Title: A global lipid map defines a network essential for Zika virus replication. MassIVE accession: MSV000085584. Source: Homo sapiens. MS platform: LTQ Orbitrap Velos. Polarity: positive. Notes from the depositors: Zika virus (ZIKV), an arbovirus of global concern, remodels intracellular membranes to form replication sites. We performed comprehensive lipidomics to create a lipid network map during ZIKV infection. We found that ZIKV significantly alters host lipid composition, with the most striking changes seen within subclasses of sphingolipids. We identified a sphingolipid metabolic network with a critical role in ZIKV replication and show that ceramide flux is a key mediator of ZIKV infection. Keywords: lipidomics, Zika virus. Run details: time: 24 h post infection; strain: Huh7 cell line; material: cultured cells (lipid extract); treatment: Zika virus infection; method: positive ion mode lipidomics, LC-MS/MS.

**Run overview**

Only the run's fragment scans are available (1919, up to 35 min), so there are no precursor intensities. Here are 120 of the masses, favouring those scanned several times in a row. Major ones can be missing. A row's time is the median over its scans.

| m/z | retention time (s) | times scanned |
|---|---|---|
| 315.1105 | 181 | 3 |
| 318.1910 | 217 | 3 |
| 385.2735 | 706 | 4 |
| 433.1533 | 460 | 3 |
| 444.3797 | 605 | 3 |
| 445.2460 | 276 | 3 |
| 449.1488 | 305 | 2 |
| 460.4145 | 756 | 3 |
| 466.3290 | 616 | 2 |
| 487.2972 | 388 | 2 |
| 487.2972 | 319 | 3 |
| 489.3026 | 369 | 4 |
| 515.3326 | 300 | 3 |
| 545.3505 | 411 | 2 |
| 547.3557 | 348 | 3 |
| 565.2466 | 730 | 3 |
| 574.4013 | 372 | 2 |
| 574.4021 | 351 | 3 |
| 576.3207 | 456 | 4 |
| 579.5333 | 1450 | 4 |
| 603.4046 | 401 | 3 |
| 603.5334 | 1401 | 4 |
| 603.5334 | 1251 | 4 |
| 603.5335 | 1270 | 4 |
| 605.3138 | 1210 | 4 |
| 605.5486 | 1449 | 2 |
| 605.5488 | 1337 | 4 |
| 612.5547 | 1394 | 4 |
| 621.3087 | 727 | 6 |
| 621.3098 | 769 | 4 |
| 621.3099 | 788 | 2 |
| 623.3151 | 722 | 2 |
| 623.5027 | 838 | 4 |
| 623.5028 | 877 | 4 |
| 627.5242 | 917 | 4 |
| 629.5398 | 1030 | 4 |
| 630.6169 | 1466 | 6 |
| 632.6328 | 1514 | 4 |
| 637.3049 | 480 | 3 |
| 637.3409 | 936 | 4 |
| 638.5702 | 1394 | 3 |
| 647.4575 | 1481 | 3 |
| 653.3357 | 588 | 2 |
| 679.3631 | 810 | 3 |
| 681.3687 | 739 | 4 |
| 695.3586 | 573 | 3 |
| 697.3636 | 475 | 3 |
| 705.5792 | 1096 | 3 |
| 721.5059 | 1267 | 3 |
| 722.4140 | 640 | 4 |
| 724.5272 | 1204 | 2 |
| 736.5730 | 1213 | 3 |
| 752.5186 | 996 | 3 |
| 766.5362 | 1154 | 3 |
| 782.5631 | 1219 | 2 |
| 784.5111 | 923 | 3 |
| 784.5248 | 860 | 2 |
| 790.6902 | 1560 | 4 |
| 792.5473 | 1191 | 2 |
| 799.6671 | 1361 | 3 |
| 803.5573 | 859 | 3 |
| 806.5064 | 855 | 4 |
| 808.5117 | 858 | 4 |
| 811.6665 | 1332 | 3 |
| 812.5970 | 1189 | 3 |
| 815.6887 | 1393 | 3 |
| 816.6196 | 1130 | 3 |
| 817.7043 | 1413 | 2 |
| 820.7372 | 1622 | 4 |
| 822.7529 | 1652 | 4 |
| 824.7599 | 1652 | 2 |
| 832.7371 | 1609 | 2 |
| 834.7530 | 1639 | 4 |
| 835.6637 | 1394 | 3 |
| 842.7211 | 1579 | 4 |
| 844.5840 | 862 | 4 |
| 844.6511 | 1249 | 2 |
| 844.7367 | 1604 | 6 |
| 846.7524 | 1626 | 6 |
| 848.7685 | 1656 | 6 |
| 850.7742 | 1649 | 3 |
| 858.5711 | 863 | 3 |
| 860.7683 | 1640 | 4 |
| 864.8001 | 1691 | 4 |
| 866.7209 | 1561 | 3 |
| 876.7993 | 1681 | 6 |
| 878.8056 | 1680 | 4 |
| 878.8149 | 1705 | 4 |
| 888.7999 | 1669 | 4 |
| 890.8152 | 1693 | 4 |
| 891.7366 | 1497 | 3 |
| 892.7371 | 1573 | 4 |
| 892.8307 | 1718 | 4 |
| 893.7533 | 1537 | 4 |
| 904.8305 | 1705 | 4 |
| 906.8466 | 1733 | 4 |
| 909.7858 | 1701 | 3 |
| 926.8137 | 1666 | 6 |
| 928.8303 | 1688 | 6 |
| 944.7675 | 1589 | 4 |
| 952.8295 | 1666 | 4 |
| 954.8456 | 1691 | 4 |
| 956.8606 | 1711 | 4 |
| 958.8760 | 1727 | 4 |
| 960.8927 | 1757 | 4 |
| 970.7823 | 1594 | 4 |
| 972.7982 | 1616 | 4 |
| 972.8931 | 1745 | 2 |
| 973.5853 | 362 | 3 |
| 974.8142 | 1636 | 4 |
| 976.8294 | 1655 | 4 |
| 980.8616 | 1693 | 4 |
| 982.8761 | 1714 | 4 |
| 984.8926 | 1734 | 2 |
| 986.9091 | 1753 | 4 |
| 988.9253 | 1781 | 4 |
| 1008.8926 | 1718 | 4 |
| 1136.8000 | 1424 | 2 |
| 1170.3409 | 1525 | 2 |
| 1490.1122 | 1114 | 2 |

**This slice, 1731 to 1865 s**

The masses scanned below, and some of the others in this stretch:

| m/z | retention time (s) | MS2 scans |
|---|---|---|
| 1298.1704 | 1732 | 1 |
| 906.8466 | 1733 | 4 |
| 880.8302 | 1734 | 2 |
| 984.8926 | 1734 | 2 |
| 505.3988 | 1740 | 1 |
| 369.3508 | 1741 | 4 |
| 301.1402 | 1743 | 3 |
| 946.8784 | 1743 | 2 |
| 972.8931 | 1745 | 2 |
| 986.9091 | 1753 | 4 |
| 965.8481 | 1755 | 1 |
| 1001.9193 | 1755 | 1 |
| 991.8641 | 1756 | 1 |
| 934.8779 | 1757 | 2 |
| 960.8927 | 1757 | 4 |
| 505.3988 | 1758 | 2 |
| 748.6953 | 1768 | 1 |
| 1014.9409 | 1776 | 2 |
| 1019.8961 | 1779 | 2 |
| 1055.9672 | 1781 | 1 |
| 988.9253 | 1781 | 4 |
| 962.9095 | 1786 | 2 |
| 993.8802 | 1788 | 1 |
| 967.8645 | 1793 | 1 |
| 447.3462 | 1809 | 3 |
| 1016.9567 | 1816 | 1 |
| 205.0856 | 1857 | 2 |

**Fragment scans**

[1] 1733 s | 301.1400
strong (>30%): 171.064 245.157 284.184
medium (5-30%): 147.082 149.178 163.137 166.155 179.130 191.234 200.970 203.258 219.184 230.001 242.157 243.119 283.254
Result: Best ion formula, uncertain: C16H22NaO4+. This scan alone may not settle the call.

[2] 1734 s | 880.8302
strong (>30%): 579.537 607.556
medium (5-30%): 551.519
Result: C55H110NO6+; most likely C55H106O6 as [M+NH4]+. No structure assigned.
Annotated peaks:
579.537 = C37H71O4+

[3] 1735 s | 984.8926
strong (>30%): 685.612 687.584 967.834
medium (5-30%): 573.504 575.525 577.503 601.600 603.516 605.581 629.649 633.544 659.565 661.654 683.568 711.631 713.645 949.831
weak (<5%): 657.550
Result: The ion is C63H118NO6+.

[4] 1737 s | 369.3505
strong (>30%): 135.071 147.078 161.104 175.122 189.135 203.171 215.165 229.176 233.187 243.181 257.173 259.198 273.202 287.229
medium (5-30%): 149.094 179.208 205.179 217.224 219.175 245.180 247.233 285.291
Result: The ion is C27H45+. This scan alone may not settle the call. Much of the strong signal is not assigned to this ion.

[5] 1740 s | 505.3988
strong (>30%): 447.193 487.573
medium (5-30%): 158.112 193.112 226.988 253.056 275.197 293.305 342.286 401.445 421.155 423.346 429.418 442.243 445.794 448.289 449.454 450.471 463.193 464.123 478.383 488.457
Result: Best ion formula, uncertain: C30H53N2O4+. This scan alone may not settle the call. Much of the strong signal is not assigned to this ion.

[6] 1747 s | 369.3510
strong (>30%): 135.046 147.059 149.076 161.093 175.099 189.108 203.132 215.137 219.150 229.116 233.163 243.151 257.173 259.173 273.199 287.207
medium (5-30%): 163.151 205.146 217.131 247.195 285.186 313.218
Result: The ion is C27H45+. This scan alone may not settle the call. Much of the strong signal is not assigned to this ion.

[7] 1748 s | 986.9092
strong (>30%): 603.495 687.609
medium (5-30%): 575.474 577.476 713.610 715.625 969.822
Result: Best ion formula, uncertain: C63H120NO6+. Much of the strong signal is not assigned to this ion.

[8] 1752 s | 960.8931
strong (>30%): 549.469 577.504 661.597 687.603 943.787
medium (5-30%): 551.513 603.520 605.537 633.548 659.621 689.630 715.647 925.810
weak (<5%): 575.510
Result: The ion is C61H118NO6+. This scan alone may not settle the call.

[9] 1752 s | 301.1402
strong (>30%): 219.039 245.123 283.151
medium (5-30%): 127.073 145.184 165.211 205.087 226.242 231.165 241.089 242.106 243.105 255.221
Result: Best ion formula, uncertain: C16H22NaO4+. This scan alone may not settle the call.

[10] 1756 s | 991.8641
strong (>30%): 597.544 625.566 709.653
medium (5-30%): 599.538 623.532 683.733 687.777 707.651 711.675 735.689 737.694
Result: The ion is C63H116NaO6+. This scan alone may not settle the call.

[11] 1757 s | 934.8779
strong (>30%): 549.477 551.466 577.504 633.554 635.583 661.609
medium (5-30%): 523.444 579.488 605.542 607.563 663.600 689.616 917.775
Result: The ion is C59H116NO6+.

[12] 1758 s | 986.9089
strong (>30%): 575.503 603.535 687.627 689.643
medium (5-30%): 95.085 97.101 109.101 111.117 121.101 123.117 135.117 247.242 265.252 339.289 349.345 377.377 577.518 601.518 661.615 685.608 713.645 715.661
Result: Lipid: TG 60:3 (C63H116O6, [M+NH4]+).
Annotated peaks:
715.661 = C47H87O4+
713.645 = C47H85O4+
689.643 = C45H85O4+
687.627 = C45H83O4+
661.615 = C43H81O4+
603.535 = C39H71O4+
601.518 = C39H69O4+
577.518 = C37H69O4+
575.503 = C37H67O4+
377.377 = C26H49O+
349.345 = C24H45O+
339.289 = C21H39O3+
265.252 = C18H33O+
247.242 = C18H31+
135.117 = C10H15+
123.117 = C9H15+
121.101 = C9H13+
111.117 = C8H15+
109.101 = C8H13+
97.101 = C7H13+
95.085 = C7H11+

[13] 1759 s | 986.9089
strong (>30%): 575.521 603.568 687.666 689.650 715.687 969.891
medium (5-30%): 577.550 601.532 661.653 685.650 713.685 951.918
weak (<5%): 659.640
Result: Best ion formula, uncertain: C63H120NO6+.

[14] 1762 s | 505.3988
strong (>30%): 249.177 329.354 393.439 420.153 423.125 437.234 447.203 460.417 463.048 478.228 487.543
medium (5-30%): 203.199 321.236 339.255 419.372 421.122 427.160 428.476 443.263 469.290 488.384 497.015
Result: Best ion formula, uncertain: C30H53N2O4+. This scan alone may not settle the call. Much of the strong signal is not assigned to this ion.

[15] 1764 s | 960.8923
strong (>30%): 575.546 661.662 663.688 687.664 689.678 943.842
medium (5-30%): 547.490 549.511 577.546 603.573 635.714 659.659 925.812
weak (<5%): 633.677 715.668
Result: Best ion formula, uncertain: C61H118NO6+.

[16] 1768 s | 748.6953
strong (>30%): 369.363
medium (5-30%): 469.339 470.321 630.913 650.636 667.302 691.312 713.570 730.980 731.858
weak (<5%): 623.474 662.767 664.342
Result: Best ion formula, uncertain: C51H90NO2+. This scan alone may not settle the call.

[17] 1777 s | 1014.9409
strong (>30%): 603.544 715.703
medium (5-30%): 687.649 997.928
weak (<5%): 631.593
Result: Best ion formula, uncertain: C65H124NO6+.

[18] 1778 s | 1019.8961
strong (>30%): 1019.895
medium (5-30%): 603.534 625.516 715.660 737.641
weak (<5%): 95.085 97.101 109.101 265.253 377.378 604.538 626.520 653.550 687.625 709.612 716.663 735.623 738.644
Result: C65H120NaO6+; most likely C65H120O6 as [M+Na]+. No structure assigned.
Annotated peaks:
1019.895 = C65H120NaO6+ precursor
735.623 = C47H84NaO4+
625.516 = C39H70NaO4+
377.378 = C26H49O+
265.253 = C18H33O+
109.101 = C8H13+
97.101 = C7H13+
95.085 = C7H11+

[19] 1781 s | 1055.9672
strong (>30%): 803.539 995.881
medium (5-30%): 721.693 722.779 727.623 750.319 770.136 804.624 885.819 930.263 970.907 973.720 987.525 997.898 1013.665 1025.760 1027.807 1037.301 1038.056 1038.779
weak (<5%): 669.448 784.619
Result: Best ion formula, uncertain: C67H127N2O6+. Another ion of the same compound would help confirm this.

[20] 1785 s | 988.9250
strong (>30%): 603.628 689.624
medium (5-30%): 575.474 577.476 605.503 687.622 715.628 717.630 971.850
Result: The ion is C63H122NO6+. Much of the strong signal is not assigned to this ion.

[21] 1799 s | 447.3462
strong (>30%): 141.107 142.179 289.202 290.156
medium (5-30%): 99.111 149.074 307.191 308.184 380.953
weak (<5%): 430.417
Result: Best ion formula, uncertain: C28H47O4+. Much of the strong signal is not assigned to this ion.

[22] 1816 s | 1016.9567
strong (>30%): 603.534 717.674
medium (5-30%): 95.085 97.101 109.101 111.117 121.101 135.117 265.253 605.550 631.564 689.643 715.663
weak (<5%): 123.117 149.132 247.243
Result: Lipid: TG 62:2 (C65H122O6, [M+NH4]+).
Annotated peaks:
717.674 = C47H89O4+
689.643 = C45H85O4+
631.564 = C41H75O4+
605.550 = C39H73O4+
603.534 = C39H71O4+
265.253 = C18H33O+
247.243 = C18H31+
149.132 = C11H17+
135.117 = C10H15+
123.117 = C9H15+
121.101 = C9H13+
111.117 = C8H15+
109.101 = C8H13+
97.101 = C7H13+
95.085 = C7H11+

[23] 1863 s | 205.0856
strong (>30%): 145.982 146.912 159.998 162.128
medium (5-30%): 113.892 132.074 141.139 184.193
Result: Formula: undetermined. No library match.

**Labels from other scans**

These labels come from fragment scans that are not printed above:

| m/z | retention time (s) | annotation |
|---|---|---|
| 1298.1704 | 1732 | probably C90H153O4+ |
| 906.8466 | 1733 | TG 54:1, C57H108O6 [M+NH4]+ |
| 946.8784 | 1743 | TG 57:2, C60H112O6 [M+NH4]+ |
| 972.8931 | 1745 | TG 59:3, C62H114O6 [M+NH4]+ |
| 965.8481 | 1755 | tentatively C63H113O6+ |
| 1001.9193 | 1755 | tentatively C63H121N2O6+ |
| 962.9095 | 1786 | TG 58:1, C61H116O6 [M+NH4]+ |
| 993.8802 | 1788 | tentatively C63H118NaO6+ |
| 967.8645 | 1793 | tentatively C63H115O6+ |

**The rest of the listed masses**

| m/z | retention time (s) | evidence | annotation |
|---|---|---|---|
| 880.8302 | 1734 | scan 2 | probably C55H106O6 [M+NH4]+ |
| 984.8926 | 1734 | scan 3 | probably C63H118NO6+ |
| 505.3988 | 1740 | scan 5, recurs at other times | tentatively C30H53N2O4+ (the spectrum may be mixed) (perhaps background, or a peak's tail) |
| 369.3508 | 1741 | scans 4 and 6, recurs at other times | probably C27H45+ (the spectrum may be mixed) (perhaps background, or a peak's tail) |
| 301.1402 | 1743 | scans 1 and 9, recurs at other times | tentatively C16H22NaO4+ (perhaps background, or a peak's tail) |
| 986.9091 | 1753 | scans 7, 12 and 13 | TG 60:3, C63H116O6 [M+NH4]+ |
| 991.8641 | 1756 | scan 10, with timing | probably [M+Na]+ of the molecule that gives 986.9091 (TG 60:3) |
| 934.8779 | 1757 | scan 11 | probably C59H116NO6+ |
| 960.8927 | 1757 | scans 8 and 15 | probably C61H118NO6+ |
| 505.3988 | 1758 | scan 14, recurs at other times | tentatively C30H53N2O4+ (the spectrum may be mixed) (perhaps background, or a peak's tail) |
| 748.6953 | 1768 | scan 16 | tentatively C51H90NO2+ |
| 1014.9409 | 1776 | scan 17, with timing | probably [M+NH4]+ of the molecule that gives 1019.8961 (C65H120O6) |
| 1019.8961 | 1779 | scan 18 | probably C65H120O6 [M+Na]+ |
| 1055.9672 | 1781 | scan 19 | tentatively C67H127N2O6+ |
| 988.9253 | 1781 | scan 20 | probably C63H122NO6+ (the spectrum may be mixed) |
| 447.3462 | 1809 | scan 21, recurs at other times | tentatively C28H47O4+ (the spectrum may be mixed) (perhaps background, or a peak's tail) |
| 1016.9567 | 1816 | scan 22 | TG 62:2, C65H122O6 [M+NH4]+ |
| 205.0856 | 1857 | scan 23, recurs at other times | not assigned (perhaps background, or a peak's tail) |

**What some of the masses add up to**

- At 1753 s, 2 masses probably come from one molecule, TG 60:3 (C63H116O6): 986.9091 [M+NH4]+ and 991.8641 [M+Na]+.
- At 1779 s, 2 masses probably come from one molecule, C65H120O6: 1019.8961 [M+Na]+ and 1014.9409 [M+NH4]+.